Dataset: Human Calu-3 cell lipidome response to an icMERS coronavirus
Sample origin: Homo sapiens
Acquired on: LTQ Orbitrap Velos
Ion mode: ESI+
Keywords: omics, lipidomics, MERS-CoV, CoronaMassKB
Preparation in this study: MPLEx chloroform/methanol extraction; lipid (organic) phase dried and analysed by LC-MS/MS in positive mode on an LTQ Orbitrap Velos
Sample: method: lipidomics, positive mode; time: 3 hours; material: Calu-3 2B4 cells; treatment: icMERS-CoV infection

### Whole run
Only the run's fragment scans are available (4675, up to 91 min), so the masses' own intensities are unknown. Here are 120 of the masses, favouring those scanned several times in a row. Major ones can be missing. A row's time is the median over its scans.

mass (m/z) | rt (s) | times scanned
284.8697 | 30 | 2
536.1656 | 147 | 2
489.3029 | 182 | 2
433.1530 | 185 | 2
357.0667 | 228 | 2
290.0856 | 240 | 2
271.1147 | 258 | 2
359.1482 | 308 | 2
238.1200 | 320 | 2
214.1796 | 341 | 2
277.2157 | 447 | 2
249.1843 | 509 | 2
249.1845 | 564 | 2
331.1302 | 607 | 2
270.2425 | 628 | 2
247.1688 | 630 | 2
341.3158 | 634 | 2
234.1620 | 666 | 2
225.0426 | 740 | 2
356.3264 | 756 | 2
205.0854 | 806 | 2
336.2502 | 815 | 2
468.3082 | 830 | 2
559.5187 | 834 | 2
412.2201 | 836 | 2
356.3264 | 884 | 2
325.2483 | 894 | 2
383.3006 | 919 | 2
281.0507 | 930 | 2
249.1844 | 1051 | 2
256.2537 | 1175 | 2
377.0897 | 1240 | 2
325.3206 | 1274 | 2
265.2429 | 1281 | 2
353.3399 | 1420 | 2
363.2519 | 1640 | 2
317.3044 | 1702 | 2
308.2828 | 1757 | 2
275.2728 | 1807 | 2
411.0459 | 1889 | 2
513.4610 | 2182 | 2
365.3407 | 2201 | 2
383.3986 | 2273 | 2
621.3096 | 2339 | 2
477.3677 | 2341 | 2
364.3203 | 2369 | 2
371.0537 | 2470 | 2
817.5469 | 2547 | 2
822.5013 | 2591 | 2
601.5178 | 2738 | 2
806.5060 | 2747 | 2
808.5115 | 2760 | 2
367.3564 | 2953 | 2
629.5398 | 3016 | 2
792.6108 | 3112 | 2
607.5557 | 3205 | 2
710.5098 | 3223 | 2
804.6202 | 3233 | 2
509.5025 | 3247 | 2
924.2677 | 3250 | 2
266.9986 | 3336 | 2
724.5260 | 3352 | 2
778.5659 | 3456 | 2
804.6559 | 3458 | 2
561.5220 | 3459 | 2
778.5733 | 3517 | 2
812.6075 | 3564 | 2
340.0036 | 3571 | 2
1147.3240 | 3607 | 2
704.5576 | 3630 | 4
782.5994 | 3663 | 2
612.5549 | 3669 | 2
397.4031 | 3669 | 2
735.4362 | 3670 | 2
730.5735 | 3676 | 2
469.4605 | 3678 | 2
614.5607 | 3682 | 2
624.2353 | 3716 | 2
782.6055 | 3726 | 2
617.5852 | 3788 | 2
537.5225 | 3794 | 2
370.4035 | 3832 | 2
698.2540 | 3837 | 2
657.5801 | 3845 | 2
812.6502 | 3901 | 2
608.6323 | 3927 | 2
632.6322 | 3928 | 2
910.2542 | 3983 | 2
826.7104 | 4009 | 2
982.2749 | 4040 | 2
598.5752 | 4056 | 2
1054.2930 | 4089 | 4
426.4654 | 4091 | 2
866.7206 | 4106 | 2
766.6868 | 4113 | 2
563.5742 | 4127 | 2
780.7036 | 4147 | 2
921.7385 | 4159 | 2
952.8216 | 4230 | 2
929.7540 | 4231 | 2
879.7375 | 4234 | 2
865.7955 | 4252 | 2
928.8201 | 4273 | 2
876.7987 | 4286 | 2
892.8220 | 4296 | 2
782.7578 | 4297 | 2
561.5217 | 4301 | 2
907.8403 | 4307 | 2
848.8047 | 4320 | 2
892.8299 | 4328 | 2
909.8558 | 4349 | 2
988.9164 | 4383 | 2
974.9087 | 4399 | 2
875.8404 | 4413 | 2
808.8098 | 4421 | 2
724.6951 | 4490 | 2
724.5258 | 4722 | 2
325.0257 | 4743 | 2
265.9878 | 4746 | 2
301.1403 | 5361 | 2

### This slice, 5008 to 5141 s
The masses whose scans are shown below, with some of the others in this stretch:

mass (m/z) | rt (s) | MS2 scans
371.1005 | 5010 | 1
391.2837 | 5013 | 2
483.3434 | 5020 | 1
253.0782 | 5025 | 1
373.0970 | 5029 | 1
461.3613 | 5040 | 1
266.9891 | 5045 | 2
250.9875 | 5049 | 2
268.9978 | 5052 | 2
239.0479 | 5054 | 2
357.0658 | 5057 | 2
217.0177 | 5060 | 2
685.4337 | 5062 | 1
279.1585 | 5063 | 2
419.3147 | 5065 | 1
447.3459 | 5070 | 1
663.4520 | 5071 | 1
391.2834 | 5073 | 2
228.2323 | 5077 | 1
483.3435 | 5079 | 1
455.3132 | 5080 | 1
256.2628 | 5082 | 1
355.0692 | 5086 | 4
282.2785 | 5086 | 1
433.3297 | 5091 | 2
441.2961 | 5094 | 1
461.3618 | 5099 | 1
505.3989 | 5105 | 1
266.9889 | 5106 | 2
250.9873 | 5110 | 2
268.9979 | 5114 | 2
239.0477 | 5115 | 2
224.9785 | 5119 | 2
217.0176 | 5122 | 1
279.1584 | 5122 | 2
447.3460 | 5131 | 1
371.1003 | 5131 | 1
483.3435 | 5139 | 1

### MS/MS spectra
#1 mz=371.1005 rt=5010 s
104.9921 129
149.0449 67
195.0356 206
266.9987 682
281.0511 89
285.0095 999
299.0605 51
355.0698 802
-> Reads as siloxane background ion. Confidence 0.95.

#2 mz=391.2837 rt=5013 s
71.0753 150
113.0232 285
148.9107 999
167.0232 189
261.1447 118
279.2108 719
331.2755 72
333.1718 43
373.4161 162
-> Best ion formula, uncertain: C24H39O4+. Some main peaks are unassigned, so the spectrum may be mixed.

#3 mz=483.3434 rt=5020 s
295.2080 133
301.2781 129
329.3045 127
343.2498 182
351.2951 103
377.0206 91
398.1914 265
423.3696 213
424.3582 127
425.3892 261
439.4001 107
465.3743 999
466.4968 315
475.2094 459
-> Best ion formula, uncertain: C29H48NaO4+. Another ion of the same compound would help confirm this. Some main peaks are unassigned, so the spectrum may be mixed.

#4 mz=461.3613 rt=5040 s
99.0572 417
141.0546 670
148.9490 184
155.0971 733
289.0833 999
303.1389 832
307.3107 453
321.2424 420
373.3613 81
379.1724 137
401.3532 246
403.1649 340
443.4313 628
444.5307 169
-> Best ion formula, uncertain: C29H49O4+. A better scan would help confirm this. Some main peaks are unassigned, so the spectrum may be mixed.

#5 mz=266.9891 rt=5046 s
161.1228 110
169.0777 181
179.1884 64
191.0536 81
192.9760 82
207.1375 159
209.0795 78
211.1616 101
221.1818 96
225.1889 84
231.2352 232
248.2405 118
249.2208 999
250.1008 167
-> Reads as inorganic or metal-containing ion. A better scan would help confirm this. Confidence 0.78.

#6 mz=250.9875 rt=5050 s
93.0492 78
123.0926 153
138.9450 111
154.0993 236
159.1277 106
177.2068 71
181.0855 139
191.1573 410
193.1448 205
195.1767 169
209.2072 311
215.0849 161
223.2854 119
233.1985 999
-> Reads as inorganic or metal-containing ion. A better scan would help confirm this. Confidence 0.78.

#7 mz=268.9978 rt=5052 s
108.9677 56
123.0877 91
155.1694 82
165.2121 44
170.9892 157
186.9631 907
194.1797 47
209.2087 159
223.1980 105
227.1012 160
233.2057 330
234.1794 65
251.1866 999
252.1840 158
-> Probably not a sample metabolite as such: salt cluster ion, C6H9O6Na4+. A better scan would help confirm this. Confidence 0.95.

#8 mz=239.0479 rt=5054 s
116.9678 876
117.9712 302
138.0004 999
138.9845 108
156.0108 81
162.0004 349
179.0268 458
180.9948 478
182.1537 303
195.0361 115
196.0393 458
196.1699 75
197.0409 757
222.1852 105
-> Neutral losses: C2H4O2 to 179.0268.

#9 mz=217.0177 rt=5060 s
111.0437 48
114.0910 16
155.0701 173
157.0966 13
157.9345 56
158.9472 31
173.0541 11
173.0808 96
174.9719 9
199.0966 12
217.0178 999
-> No annotation.

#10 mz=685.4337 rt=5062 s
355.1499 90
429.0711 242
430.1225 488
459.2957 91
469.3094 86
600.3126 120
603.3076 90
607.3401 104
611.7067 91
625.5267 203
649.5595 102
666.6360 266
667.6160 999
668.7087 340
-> Ion formula C42H63NaO4P+; adduct and structure open. Another ion of the same compound would help confirm this.

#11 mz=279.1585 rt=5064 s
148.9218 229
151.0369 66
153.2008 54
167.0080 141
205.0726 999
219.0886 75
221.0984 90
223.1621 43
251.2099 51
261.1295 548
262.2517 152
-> Ion formula C16H23O4+; adduct and structure open. A better scan would help confirm this. Some main peaks are unassigned, so the spectrum may be mixed.

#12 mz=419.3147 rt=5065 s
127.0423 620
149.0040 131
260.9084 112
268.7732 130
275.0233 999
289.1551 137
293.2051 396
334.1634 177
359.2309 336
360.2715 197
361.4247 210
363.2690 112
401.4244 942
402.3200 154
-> Best ion formula, uncertain: C26H43O4+. Some main peaks are unassigned, so the spectrum may be mixed.

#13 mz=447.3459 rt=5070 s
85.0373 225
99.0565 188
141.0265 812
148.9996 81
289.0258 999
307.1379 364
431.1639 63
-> Best ion formula, uncertain: C28H47O4+. A better scan would help confirm this. Some main peaks are unassigned, so the spectrum may be mixed.

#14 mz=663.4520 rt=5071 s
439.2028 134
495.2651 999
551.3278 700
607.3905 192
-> Tentatively Tris(2,4-di-tert-butylphenyl)phosphate, CC(C)(C)c1ccc(OP(=O)(Oc2ccc(C(C)(C)C)cc2C(C)(C)C)Oc2ccc(C(C)(C)C)cc2C(C)(C)C)c(C(C)(C)C)c1 (C42H63O4P, [M+H]+). Confidence 0.54. Likely class: Organic phosphoric acids and derivatives.
Peak formulas, by exact mass:
- 439.2028 C26H32O4P+
- 495.2651 C30H40O4P+
- 551.3278 C34H48O4P+
- 607.3905 C38H56O4P+ (C4H8 lost)
Structure candidates for C42H63O4P [M+H]+, most likely first:
- Tris(2,4-di-tert-butylphenyl)phosphate, CC(C)(C)c1ccc(OP(=O)(Oc2ccc(C(C)(C)C)cc2C(C)(C)C)Oc2ccc(C(C)(C)C)cc2C(C)(C)C)c(C(C)(C)C)c1 (0.54)
- tris(3,5-ditert-butylphenyl) phosphate, CC(C)(C)c1cc(OP(=O)(Oc2cc(C(C)(C)C)cc(C(C)(C)C)c2)Oc2cc(C(C)(C)C)cc(C(C)(C)C)c2)cc(C(C)(C)C)c1 (0.04)
- none of these (0.42)

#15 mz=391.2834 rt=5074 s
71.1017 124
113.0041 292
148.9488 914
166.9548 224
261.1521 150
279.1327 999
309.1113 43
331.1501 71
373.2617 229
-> Best ion formula, uncertain: C24H39O4+. A better scan would help confirm this. Some main peaks are unassigned, so the spectrum may be mixed.

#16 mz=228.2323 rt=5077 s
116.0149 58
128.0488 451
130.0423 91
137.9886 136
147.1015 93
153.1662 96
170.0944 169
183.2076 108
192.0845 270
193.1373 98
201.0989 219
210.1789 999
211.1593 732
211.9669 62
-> Best ion formula, uncertain: C14H30NO+. A better scan would help confirm this. Some main peaks are unassigned, so the spectrum may be mixed.

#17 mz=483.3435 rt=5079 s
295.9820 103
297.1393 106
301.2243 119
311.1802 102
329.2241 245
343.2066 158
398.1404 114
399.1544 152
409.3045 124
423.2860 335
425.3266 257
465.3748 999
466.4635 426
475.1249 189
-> Best ion formula, uncertain: C29H48NaO4+. Another ion of the same compound would help confirm this. Some main peaks are unassigned, so the spectrum may be mixed.

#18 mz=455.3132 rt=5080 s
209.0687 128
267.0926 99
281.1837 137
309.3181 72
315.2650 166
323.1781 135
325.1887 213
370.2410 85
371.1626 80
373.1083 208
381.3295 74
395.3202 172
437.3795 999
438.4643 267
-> Best ion formula, uncertain: C27H44NaO4+. Another ion of the same compound would help confirm this. Some main peaks are unassigned, so the spectrum may be mixed.

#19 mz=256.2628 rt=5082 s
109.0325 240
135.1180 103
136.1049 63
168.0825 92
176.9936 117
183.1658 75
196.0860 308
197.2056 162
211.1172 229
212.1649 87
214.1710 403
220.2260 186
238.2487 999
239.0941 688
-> Best ion formula, uncertain: C16H34NO+. Some main peaks are unassigned, so the spectrum may be mixed.

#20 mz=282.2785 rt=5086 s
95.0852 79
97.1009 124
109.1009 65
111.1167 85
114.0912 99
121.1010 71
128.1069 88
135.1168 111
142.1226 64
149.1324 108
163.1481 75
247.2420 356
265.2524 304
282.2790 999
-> Tentatively the lipid FA 18:1 amide (C18H35NO, [M+H]+). Confidence 0.61.
Peak formulas, by exact mass:
- 95.0852 C7H11+
- 97.1009 C7H13+
- 109.1009 C8H13+
- 111.1167 C8H15+
- 114.0912 C6H12NO+
- 121.1010 C9H13+
- 128.1069 C7H14NO+
- 135.1168 C10H15+
- 142.1226 C8H16NO+
- 149.1324 C11H17+
- 247.2420 C18H31+ (H2O + NH3 lost)
- 265.2524 C18H33O+ (NH3 lost)
- 282.2790 C18H36NO+ (precursor)

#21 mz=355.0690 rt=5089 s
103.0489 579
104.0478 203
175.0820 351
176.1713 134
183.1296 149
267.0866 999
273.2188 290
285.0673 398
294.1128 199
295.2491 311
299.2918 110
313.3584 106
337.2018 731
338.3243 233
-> Reads as siloxane background ion. A better scan would help confirm this. Confidence 0.93.

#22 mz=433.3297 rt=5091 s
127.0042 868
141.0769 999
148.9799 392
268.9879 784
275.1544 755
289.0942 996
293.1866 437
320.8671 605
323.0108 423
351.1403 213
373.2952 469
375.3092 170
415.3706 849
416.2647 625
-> Best ion formula, uncertain: C27H45O4+. A better scan would help confirm this. Some main peaks are unassigned, so the spectrum may be mixed.

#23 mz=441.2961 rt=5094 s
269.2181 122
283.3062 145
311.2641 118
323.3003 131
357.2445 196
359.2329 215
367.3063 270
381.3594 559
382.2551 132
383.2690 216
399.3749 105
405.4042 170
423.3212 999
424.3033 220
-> Best ion formula, uncertain: C26H42NaO4+. Another ion of the same compound would help confirm this. Some main peaks are unassigned, so the spectrum may be mixed.

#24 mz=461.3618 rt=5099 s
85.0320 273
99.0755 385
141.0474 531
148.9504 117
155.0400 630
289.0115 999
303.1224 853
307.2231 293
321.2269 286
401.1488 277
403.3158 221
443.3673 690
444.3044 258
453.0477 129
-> Best ion formula, uncertain: C29H49O4+. A better scan would help confirm this. Some main peaks are unassigned, so the spectrum may be mixed.

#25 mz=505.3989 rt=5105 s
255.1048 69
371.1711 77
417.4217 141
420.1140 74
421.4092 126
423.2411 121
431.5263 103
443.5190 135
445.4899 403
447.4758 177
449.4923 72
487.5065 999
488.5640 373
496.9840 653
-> Best ion formula, uncertain: C30H53N2O4+. A better scan would help confirm this. Some main peaks are unassigned, so the spectrum may be mixed.

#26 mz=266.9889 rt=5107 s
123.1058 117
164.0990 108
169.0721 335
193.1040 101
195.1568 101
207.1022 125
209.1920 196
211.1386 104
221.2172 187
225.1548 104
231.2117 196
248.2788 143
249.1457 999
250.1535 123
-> Reads as inorganic or metal-containing ion. A better scan would help confirm this. Confidence 0.78.

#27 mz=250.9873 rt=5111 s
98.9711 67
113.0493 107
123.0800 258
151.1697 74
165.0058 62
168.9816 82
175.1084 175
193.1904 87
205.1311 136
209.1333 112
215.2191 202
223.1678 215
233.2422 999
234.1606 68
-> Reads as inorganic or metal-containing ion. A better scan would help confirm this. Confidence 0.78.

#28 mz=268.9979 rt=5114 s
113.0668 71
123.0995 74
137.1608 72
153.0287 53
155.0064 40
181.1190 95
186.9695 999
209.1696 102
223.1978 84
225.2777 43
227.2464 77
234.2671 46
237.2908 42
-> Probably not a sample metabolite as such: salt cluster ion, C6H9O6Na4+. A better scan would help confirm this. Confidence 0.95.

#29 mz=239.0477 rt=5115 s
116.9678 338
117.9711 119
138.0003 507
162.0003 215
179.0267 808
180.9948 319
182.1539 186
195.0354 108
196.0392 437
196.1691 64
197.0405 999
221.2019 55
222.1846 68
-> Reads as inorganic or metal-containing ion. A better scan would help confirm this. Confidence 0.78.

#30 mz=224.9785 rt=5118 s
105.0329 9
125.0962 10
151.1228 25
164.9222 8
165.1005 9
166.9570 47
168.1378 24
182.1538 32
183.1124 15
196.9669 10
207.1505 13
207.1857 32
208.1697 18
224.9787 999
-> No confident match or formula.

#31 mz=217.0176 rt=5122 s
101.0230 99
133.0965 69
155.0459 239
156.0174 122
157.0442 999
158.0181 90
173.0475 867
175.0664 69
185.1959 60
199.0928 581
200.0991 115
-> Low-mass fragments fit 101.0230 C4H5O3+.

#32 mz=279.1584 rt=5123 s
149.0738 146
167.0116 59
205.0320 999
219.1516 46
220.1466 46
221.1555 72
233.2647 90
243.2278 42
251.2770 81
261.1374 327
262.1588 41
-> Best ion formula, uncertain: C16H23O4+. Some main peaks are unassigned, so the spectrum may be mixed.

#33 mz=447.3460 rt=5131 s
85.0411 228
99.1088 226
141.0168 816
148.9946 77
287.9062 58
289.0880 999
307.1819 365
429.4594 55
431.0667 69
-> Best ion formula, uncertain: C28H47O4+. A better scan would help confirm this. Some main peaks are unassigned, so the spectrum may be mixed.

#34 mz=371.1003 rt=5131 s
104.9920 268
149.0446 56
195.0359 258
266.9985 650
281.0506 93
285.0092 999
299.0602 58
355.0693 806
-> Reads as siloxane background ion. Confidence 0.95.

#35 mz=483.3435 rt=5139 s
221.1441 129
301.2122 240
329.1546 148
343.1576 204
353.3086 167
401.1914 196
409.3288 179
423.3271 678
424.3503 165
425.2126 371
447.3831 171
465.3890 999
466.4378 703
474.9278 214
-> Best ion formula, uncertain: C29H48NaO4+. Another ion of the same compound would help confirm this. Some main peaks are unassigned, so the spectrum may be mixed.

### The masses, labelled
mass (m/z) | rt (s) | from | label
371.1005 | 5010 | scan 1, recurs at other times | probably a siloxane background ion (perhaps background, or a peak's tail)
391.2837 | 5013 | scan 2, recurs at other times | tentatively C24H39O4+ (the spectrum may be mixed) (perhaps background, or a peak's tail)
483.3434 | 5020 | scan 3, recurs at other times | tentatively C29H48NaO4+ (the spectrum may be mixed) (perhaps background, or a peak's tail)
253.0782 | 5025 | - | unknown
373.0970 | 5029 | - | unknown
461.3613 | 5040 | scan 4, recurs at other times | tentatively C29H49O4+ (the spectrum may be mixed) (perhaps background, or a peak's tail)
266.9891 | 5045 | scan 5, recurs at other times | probably an inorganic or metal-containing ion (perhaps background, or a peak's tail)
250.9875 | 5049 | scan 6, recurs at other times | probably an inorganic or metal-containing ion (perhaps background, or a peak's tail)
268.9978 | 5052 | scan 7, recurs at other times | probably a salt cluster ion (perhaps background, or a peak's tail)
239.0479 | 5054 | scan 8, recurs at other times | unknown (perhaps background, or a peak's tail)
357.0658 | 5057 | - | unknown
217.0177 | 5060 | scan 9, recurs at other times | unknown (perhaps background, or a peak's tail)
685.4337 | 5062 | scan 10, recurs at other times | probably C42H63NaO4P+ (perhaps background, or a peak's tail)
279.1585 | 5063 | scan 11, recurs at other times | probably C16H23O4+ (the spectrum may be mixed) (perhaps background, or a peak's tail)
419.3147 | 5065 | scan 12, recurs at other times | tentatively C26H43O4+ (the spectrum may be mixed) (perhaps background, or a peak's tail)
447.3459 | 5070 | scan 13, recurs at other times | tentatively C28H47O4+ (the spectrum may be mixed) (perhaps background, or a peak's tail)
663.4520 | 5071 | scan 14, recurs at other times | tentatively Tris(2,4-di-tert-butylphenyl)phosphate, C42H63O4P [M+H]+, usually a lab contaminant (perhaps background, or a peak's tail)
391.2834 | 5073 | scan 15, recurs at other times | tentatively C24H39O4+ (the spectrum may be mixed) (perhaps background, or a peak's tail)
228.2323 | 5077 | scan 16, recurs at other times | tentatively C14H30NO+ (the spectrum may be mixed) (perhaps background, or a peak's tail)
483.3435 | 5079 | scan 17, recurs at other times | tentatively C29H48NaO4+ (the spectrum may be mixed) (perhaps background, or a peak's tail)
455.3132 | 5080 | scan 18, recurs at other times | tentatively C27H44NaO4+ (the spectrum may be mixed) (perhaps background, or a peak's tail)
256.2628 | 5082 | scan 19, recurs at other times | tentatively C16H34NO+ (the spectrum may be mixed) (perhaps background, or a peak's tail)
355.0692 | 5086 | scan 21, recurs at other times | probably a siloxane background ion (perhaps background, or a peak's tail)
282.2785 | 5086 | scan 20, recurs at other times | tentatively FA 18:1 amide, C18H35NO [M+H]+, usually a lab contaminant (perhaps background, or a peak's tail)
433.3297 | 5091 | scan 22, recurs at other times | tentatively C27H45O4+ (the spectrum may be mixed) (perhaps background, or a peak's tail)
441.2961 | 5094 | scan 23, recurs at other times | tentatively C26H42NaO4+ (the spectrum may be mixed) (perhaps background, or a peak's tail)
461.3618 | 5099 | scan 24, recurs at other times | tentatively C29H49O4+ (the spectrum may be mixed) (perhaps background, or a peak's tail)
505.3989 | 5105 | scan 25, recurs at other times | tentatively C30H53N2O4+ (the spectrum may be mixed) (perhaps background, or a peak's tail)
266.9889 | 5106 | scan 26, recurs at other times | probably an inorganic or metal-containing ion (perhaps background, or a peak's tail)
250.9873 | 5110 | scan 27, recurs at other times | probably an inorganic or metal-containing ion (perhaps background, or a peak's tail)
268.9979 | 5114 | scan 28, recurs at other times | probably a salt cluster ion (perhaps background, or a peak's tail)
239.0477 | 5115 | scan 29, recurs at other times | probably an inorganic or metal-containing ion (perhaps background, or a peak's tail)
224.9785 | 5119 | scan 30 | unknown
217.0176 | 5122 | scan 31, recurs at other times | unknown (perhaps background, or a peak's tail)
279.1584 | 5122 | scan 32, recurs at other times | tentatively C16H23O4+ (the spectrum may be mixed) (perhaps background, or a peak's tail)
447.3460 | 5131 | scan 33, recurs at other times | tentatively C28H47O4+ (the spectrum may be mixed) (perhaps background, or a peak's tail)
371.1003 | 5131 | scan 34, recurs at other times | probably a siloxane background ion (perhaps background, or a peak's tail)
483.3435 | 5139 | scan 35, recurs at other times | tentatively C29H48NaO4+ (the spectrum may be mixed) (perhaps background, or a peak's tail)